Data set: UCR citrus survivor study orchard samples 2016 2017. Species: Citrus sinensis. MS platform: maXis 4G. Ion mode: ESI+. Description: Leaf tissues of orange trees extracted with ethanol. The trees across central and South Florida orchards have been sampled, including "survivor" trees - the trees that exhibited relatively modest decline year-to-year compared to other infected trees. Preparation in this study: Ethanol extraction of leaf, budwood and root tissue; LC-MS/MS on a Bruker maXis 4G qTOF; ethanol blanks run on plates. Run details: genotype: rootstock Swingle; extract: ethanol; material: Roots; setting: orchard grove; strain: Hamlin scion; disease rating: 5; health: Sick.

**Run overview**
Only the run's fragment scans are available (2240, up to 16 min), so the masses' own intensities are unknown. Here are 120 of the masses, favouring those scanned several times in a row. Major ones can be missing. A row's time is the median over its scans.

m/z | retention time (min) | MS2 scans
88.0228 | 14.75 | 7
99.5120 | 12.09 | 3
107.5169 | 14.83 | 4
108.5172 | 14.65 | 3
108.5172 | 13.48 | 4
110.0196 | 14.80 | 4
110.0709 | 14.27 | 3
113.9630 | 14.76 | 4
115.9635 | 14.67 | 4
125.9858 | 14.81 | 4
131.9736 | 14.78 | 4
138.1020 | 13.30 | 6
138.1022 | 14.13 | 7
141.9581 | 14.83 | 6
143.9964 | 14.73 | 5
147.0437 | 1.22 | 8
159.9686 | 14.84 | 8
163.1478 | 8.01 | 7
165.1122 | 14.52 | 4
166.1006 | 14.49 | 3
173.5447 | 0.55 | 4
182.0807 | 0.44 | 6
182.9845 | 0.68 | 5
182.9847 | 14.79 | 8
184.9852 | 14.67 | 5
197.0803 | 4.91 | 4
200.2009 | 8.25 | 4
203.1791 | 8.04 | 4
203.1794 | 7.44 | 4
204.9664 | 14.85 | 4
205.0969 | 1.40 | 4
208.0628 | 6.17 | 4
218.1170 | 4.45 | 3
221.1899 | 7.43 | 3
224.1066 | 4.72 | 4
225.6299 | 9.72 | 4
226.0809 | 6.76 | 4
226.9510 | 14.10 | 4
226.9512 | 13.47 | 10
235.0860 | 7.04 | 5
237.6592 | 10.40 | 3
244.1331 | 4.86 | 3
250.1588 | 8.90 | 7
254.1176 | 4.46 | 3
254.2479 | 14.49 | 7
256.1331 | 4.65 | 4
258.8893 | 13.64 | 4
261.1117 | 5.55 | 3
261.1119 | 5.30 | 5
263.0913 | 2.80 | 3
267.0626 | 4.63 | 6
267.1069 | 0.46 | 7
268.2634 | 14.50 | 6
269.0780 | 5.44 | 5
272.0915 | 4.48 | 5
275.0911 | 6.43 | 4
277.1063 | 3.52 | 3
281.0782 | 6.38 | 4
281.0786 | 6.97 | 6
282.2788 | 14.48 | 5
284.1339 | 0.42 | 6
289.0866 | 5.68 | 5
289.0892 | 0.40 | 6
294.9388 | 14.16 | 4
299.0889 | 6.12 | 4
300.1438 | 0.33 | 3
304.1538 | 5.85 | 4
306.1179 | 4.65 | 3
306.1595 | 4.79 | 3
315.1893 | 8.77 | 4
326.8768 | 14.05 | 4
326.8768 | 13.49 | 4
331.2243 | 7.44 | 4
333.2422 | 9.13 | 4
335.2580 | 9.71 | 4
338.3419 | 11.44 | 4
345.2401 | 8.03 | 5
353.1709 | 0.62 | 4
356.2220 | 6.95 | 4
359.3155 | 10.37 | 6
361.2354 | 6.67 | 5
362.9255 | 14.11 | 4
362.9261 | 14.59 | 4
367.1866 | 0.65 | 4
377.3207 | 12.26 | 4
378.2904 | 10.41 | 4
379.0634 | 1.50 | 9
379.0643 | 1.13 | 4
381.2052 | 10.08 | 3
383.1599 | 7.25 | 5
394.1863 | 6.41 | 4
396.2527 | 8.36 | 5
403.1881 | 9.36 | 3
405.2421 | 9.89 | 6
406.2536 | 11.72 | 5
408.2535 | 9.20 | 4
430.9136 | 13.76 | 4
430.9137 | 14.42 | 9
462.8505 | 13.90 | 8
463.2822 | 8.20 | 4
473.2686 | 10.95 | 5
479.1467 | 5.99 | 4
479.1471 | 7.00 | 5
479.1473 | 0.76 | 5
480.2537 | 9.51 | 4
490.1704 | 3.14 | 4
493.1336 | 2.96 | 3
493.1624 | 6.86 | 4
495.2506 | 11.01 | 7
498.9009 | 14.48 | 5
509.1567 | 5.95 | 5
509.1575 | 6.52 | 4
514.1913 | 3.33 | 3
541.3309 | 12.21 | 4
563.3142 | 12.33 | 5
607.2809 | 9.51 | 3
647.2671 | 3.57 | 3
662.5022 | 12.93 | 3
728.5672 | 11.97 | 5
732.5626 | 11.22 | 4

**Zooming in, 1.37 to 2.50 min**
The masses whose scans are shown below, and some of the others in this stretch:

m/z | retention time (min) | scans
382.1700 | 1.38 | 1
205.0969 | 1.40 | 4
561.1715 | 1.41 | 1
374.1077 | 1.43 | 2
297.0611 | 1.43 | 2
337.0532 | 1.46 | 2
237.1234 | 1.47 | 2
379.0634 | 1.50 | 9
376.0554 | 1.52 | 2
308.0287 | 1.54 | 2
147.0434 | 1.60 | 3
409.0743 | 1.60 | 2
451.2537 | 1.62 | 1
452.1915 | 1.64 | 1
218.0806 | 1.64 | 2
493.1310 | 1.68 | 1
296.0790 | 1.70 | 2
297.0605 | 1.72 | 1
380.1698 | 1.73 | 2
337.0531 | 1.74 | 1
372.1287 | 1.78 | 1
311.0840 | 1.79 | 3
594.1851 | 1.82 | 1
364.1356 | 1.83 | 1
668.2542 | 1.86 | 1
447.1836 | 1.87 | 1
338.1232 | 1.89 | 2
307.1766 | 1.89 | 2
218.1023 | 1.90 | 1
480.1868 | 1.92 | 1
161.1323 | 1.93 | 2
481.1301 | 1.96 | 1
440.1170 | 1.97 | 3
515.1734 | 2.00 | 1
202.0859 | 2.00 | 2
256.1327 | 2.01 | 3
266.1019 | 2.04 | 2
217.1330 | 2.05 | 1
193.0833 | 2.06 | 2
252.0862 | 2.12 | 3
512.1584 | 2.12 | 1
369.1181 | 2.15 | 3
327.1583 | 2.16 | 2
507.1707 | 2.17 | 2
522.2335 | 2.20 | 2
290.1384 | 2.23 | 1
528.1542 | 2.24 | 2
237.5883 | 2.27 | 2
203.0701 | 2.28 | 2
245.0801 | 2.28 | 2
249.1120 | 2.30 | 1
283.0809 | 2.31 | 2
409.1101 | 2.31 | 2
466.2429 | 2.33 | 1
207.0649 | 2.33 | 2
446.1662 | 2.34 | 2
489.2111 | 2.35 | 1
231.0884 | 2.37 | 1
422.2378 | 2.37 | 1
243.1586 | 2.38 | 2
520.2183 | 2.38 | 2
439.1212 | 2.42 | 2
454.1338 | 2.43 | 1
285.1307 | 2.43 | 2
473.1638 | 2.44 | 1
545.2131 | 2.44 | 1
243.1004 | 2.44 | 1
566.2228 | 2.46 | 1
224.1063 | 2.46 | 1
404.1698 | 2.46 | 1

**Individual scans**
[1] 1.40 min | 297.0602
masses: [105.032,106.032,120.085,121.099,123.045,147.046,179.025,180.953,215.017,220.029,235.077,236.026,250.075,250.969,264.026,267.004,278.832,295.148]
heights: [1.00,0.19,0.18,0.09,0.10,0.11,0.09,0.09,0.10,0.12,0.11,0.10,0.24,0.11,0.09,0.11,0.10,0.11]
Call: Ion formula probably C13H13O8+. A better scan would help confirm this. Some main peaks are unassigned, so the spectrum may be mixed.

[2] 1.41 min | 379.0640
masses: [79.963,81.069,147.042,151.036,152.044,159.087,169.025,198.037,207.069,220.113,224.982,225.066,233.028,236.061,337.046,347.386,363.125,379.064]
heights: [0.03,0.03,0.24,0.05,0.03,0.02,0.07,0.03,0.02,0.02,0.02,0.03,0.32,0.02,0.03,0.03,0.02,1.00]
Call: C15H16NaO10+; most likely C15H16O10 as [M+Na]+. No structure assigned. A better scan would help confirm this. Confidence 0.78.
Candidates for C15H16O10 [M+Na]+, with the chance of each:
Coumaroyl + C6H9O8, O=C(C=Cc1ccc(O)cc1)OC(C(=O)O)C(O)C(O)C(O)C(=O)O 22%
something else 78%

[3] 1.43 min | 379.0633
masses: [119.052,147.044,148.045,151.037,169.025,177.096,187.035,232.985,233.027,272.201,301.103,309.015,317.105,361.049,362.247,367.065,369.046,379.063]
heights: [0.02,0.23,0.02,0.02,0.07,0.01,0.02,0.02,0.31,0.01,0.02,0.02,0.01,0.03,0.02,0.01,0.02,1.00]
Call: Fragments: 169.025 C9H6NaO2+, 147.044 C9H7O2+. [M+Na]+ of C15H16O10; best candidate, uncertain: Coumaroyl + C6H9O8, O=C(C=Cc1ccc(O)cc1)OC(C(=O)O)C(O)C(O)C(O)C(=O)O. Confidence 0.63.
Candidates for C15H16O10 [M+Na]+, with the chance of each:
Coumaroyl + C6H9O8, O=C(C=Cc1ccc(O)cc1)OC(C(=O)O)C(O)C(O)C(O)C(=O)O 63%
something else 37%

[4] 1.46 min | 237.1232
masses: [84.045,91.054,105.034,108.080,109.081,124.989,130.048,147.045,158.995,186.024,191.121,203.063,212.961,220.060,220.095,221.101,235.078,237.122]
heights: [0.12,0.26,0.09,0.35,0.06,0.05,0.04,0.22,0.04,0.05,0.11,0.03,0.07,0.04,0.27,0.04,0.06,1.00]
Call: Assigned product ions: 220.095 C12H14NO3+, 147.045 C9H7O2+, 108.080 C7H10N+, 91.054 C7H7+. C12H17N2O3+; most likely C12H16N2O3 as [M+H]+. No structure assigned. Confidence 0.73.
Candidates for C12H16N2O3 [M+H]+, with the chance of each:
2-amino-5-(benzylamino)-5-oxopentanoic acid, NC(CCC(=O)NCc1ccccc1)C(=O)O (in silico) 8%
2-amino-5-(4-methylanilino)-5-oxopentanoic acid, Cc1ccc(NC(=O)CCC(N)C(=O)O)cc1 5%
O-Desmethyl-lacosamide, CC(=O)NC(CO)C(=O)NCc1ccccc1 4%
something else 83%

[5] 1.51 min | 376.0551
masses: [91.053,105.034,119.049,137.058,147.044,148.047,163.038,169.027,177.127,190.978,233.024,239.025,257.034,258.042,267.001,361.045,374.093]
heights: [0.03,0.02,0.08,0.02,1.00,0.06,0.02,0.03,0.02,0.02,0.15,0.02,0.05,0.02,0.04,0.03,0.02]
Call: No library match. No confident formula.

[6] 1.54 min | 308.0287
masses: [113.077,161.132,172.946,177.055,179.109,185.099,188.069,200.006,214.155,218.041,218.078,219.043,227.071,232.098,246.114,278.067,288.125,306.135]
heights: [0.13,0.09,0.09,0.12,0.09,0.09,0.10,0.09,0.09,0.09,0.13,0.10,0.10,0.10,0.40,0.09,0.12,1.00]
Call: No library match. No confident formula.

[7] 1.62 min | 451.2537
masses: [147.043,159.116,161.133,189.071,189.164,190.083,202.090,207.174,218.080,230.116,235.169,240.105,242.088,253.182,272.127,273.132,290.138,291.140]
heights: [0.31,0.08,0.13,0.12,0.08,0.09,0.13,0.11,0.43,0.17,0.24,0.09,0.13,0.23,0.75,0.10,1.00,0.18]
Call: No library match. No confident formula. Small ions: 161.133 C12H17+, 159.116 C12H15+.

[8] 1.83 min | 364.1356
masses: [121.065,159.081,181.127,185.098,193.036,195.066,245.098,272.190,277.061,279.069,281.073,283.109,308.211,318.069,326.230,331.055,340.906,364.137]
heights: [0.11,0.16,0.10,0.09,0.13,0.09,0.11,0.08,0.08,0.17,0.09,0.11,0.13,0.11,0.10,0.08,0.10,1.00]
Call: Ion formula probably C16H23NNaO7+. This ion alone may not settle the call.

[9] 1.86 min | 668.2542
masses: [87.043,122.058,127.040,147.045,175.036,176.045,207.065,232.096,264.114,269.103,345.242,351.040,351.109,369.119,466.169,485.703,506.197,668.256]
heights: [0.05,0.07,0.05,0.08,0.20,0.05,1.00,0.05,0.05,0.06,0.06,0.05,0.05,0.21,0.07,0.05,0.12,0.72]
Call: Ion formula probably C31H42NO15+. Confidence 0.79.

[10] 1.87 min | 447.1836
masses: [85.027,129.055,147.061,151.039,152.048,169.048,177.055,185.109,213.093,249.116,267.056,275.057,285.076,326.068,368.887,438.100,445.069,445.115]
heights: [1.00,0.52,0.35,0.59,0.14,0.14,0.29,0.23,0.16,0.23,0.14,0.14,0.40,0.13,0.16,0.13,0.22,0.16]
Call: Ion formula probably C20H31O11+. A better scan would help confirm this.

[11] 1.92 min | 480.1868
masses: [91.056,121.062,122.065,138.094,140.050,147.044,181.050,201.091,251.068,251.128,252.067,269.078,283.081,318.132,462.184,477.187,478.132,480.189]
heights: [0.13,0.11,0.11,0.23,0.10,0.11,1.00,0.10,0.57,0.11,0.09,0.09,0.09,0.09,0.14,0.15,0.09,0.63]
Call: C23H30NO10+; most likely C23H29NO10 as [M+H]+. No structure assigned. A better scan would help confirm this. Confidence 0.90.
Candidates for C23H29NO10 [M+H]+, with the chance of each:
COc1cc(C(=O)OCC2OC(Oc3ccc(CCN)cc3)C(O)C(O)C2O)cc(OC)c1O (in silico) 19%
something else 81%

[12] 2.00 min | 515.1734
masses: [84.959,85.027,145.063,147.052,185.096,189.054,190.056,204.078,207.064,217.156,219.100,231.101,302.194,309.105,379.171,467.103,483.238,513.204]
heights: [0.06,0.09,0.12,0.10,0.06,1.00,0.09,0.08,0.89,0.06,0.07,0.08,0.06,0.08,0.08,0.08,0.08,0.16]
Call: Ion formula probably C23H31O13+. A better scan would help confirm this. Confidence 0.80.

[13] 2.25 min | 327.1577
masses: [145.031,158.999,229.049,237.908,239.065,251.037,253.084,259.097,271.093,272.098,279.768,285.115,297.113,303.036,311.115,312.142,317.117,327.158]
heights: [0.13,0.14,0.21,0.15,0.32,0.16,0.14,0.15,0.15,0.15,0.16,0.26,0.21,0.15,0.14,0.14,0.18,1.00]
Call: Assigned ions: 297.113 C18H17O4+, 259.097 C15H15O4+, 253.084 C16H13O3+, 229.049 C13H9O4+. Ion formula probably C20H23O4+. Some main peaks are unassigned, so the spectrum may be mixed.

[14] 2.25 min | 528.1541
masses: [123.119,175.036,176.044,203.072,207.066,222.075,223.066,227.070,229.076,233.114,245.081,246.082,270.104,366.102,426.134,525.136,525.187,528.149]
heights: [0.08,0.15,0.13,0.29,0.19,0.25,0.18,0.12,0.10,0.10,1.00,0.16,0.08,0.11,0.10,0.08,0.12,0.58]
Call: C23H30NO11S+; most likely C23H29NO11S as [M+H]+. No structure assigned. A better scan would help confirm this. Confidence 0.75.
Candidates for C23H29NO11S [M+H]+, with the chance of each:
CC1(C)Oc2ccc3ccc(=O)oc3c2C(SCC(N)C(=O)O)C1OC1OC(CO)C(O)C(O)C1O (in silico) 14%
something else 86%

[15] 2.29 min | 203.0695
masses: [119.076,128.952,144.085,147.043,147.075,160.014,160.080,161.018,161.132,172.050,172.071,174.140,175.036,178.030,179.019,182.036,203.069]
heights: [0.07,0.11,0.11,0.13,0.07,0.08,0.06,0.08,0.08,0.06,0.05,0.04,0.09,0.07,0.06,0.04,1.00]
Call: Ion formula probably C12H11O3+. A better scan would help confirm this.

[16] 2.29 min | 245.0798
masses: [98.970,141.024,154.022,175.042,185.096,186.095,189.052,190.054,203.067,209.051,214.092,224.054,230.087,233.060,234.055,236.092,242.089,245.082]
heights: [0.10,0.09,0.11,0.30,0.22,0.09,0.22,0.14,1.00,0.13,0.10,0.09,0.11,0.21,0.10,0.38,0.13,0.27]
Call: The ion is C14H13O4+. A better scan would help confirm this. Some main peaks are unassigned, so the spectrum may be mixed.

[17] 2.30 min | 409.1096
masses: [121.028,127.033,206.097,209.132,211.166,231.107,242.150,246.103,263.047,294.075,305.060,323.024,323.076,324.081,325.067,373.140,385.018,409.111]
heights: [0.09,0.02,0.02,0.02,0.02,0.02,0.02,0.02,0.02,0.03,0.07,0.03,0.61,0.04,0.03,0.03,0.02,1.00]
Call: Ion formula probably C17H22NaO10+. A better scan would help confirm this. Confidence 0.73.

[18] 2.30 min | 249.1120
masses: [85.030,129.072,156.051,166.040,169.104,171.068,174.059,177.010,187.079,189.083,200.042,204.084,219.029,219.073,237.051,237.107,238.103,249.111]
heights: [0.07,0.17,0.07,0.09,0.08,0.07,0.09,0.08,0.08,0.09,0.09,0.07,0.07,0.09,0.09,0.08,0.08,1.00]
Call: Ion formula probably C14H17O4+. A better scan would help confirm this.

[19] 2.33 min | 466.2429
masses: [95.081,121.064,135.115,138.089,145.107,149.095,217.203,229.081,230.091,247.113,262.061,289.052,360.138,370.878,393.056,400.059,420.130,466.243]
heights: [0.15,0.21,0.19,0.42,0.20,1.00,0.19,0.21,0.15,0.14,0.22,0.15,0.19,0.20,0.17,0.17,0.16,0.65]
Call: The ion is C24H36NO8+. A better scan would help confirm this.

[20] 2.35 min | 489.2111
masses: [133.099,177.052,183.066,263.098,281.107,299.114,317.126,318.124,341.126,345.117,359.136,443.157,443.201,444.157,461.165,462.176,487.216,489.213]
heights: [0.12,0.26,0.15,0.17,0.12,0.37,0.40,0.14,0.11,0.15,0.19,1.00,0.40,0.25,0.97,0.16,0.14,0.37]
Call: The ion is C26H33O9+. A better scan would help confirm this. Some main peaks are unassigned, so the spectrum may be mixed.

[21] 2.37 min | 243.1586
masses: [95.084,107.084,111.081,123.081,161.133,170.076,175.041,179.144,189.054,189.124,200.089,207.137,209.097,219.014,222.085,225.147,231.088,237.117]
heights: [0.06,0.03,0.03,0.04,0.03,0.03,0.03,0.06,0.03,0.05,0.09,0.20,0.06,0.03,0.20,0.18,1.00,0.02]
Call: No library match. No confident formula. Losses from the precursor: H2O to 225.147, 2 H2O to 207.137.

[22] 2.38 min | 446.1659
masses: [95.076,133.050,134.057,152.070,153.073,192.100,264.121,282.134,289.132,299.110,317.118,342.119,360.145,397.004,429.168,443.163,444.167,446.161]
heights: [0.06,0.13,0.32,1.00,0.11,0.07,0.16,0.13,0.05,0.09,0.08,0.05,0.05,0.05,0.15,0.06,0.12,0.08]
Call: Assigned product ions: 299.110 C14H19O7+, 282.134 C14H20NO5+, 264.121 C14H18NO4+, 192.100 C11H14NO2+, 152.070 C8H10NO2+, 133.050 C5H9O4+. C19H28NO11+; most likely C19H27NO11 as [M+H]+. No structure assigned. Confidence 0.83.
Candidates for C19H27NO11 [M+H]+, with the chance of each:
Lucuminamide, NC(=O)C(OC1OC(COC2OCC(O)C(O)C2O)C(O)C(O)C1O)c1ccccc1 37%
something else 63%

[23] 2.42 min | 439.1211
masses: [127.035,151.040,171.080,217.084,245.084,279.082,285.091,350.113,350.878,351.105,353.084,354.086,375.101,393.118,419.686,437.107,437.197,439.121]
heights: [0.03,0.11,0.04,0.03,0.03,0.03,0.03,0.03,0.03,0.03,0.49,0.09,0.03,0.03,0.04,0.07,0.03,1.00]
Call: C18H24NaO11+; most likely C18H24O11 as [M+Na]+. No structure assigned. A better scan would help confirm this. Confidence 0.87.
Candidates for C18H24O11 [M+Na]+, with the chance of each:
COc1cc(C(=O)OCC2OC(OC(C)(C)C(=O)O)C(O)C(O)C2O)ccc1O (in silico) 17%
something else 83%

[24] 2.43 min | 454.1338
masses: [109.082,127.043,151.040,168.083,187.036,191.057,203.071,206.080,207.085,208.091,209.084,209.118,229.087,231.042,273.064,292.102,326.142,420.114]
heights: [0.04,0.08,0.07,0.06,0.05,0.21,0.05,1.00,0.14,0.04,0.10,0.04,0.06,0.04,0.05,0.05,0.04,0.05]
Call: C20H24NO11+; most likely C20H23NO11 as [M+H]+. No structure assigned. A better scan would help confirm this. Confidence 0.72.
Candidates for C20H23NO11 [M+H]+, with the chance of each:
COc1cc(=O)n(C)c2c(OC3OC(COC(=O)CC(=O)O)C(O)C(O)C3O)cccc12 (in silico) 10%
something else 90%

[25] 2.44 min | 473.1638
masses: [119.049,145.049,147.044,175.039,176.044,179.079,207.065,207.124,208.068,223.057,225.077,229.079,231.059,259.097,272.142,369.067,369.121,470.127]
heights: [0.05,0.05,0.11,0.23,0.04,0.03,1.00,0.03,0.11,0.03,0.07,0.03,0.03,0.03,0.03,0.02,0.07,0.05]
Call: Assigned ions: 207.065 C11H11O4+, 175.039 C10H7O3+. Tentatively COc1cc(C=CC(=O)OCC2OC(OC(C)(C)C(=O)O)C(O)C(O)C2O)cc(OC)c1O or a related isomer (C21H28O12, [M+H]+). Confidence 0.51.
Candidates for C21H28O12 [M+H]+, with the chance of each:
COc1cc(C=CC(=O)OCC2OC(OC(C)(C)C(=O)O)C(O)C(O)C2O)cc(OC)c1O 35%
COc1cc(C=CC(=O)OC2C(O)C(CO)OC(OC(C)(C)C(=O)O)C2O)cc(OC)c1O (in silico) 3%
something else 62%

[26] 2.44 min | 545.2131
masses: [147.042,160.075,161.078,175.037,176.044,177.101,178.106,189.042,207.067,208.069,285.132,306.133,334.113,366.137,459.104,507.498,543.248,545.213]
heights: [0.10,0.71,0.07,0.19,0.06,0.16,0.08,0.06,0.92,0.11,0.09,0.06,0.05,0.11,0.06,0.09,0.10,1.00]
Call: Assigned product ions: 366.137 C14H24NO10+, 177.101 C10H13N2O+, 175.037 C10H7O3+, 160.075 C10H10NO+. Ion formula probably C27H33N2O10+. Confidence 0.79.

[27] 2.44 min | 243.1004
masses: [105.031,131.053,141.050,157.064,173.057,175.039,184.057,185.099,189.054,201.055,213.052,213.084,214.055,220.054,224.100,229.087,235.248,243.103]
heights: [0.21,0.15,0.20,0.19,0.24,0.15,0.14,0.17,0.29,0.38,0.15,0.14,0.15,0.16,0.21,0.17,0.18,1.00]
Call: The ion is C15H15O3+. A better scan would help confirm this. Some main peaks are unassigned, so the spectrum may be mixed.

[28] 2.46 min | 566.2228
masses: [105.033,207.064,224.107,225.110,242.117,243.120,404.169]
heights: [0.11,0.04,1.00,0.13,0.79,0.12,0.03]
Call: Assigned ions: 242.117 C15H16NO2+, 224.107 C15H14NO+. C27H36NO12+; most likely C27H35NO12 as [M+H]+. No structure assigned. Confidence 0.90.

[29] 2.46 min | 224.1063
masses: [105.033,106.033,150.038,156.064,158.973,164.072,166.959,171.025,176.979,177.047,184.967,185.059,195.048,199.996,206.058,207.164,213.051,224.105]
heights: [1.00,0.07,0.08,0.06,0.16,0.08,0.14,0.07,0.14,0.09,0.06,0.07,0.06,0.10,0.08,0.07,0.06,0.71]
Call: The ion is C15H14NO+. A better scan would help confirm this. Confidence 0.98.

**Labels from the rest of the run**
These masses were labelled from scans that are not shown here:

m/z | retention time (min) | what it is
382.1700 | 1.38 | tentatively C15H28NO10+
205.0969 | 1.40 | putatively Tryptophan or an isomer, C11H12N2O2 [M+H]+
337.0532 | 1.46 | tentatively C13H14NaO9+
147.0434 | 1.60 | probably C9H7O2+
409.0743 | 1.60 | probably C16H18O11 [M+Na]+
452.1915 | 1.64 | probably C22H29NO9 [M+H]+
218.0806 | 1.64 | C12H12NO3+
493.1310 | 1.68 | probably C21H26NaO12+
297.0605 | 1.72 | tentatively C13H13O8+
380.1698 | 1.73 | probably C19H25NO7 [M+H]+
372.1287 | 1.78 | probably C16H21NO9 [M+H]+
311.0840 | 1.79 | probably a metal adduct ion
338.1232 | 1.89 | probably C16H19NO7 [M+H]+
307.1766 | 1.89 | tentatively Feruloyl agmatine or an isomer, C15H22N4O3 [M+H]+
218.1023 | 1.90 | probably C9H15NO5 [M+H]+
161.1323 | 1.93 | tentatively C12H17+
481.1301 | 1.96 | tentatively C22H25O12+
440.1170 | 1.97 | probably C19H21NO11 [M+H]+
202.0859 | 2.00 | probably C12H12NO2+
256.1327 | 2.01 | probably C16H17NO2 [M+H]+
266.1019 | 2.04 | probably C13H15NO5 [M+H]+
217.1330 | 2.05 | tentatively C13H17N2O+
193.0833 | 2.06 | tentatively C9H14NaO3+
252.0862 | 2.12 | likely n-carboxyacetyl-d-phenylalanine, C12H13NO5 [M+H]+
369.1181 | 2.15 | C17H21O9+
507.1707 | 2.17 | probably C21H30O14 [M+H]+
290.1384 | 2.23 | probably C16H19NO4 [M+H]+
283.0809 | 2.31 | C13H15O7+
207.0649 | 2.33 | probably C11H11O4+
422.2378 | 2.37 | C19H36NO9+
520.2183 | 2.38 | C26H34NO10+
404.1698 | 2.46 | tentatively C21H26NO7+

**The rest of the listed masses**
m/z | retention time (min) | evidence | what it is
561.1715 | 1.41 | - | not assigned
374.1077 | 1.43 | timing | probably [M+NH4]+ of the molecule that gives 379.0634 (tentatively Coumaroyl + C6H9O8)
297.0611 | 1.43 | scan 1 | tentatively C13H13O8+ (the spectrum may be mixed)
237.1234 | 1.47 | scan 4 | probably C12H16N2O3 [M+H]+
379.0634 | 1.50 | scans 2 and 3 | tentatively Coumaroyl + C6H9O8, C15H16O10 [M+Na]+
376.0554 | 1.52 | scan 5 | not assigned
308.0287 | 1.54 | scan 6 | not assigned
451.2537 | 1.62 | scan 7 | not assigned
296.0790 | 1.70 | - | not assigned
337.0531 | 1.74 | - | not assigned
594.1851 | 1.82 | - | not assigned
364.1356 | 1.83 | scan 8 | tentatively C16H23NNaO7+
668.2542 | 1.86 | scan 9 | tentatively C31H42NO15+
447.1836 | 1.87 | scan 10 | tentatively C20H31O11+
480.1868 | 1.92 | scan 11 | probably C23H29NO10 [M+H]+
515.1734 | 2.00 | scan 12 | tentatively C23H31O13+
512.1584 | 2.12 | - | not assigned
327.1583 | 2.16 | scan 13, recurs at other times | tentatively C20H23O4+ (the spectrum may be mixed) (perhaps background, or a peak's tail)
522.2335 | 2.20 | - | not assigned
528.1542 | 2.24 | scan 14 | probably C23H29NO11S [M+H]+
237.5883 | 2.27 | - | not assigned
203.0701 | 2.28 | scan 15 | tentatively C12H11O3+
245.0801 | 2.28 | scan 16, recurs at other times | probably C14H13O4+ (the spectrum may be mixed) (perhaps background, or a peak's tail)
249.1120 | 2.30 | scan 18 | tentatively C14H17O4+
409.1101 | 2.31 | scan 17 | tentatively C17H22NaO10+
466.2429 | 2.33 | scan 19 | probably C24H36NO8+
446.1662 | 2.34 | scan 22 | probably C19H27NO11 [M+H]+
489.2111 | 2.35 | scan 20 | probably C26H33O9+ (the spectrum may be mixed)
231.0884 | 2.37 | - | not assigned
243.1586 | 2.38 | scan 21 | not assigned
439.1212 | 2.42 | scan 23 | probably C18H24O11 [M+Na]+
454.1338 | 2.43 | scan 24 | probably C20H23NO11 [M+H]+
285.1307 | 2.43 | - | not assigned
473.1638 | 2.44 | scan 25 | tentatively COc1cc(C=CC(=O)OCC2OC(OC(C)(C)C(=O)O)C(O)C(O)C2O)cc(OC)c1O or an isomer, C21H28O12 [M+H]+
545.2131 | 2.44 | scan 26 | tentatively C27H33N2O10+
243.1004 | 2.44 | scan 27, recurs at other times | probably C15H15O3+ (the spectrum may be mixed) (perhaps background, or a peak's tail)
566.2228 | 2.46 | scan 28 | probably C27H35NO12 [M+H]+
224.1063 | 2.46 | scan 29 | probably C15H14NO+

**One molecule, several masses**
- At 1.50 min, 2 masses probably come from one molecule, tentatively Coumaroyl + C6H9O8 (C15H16O10): 379.0634 [M+Na]+ and 374.1077 [M+NH4]+.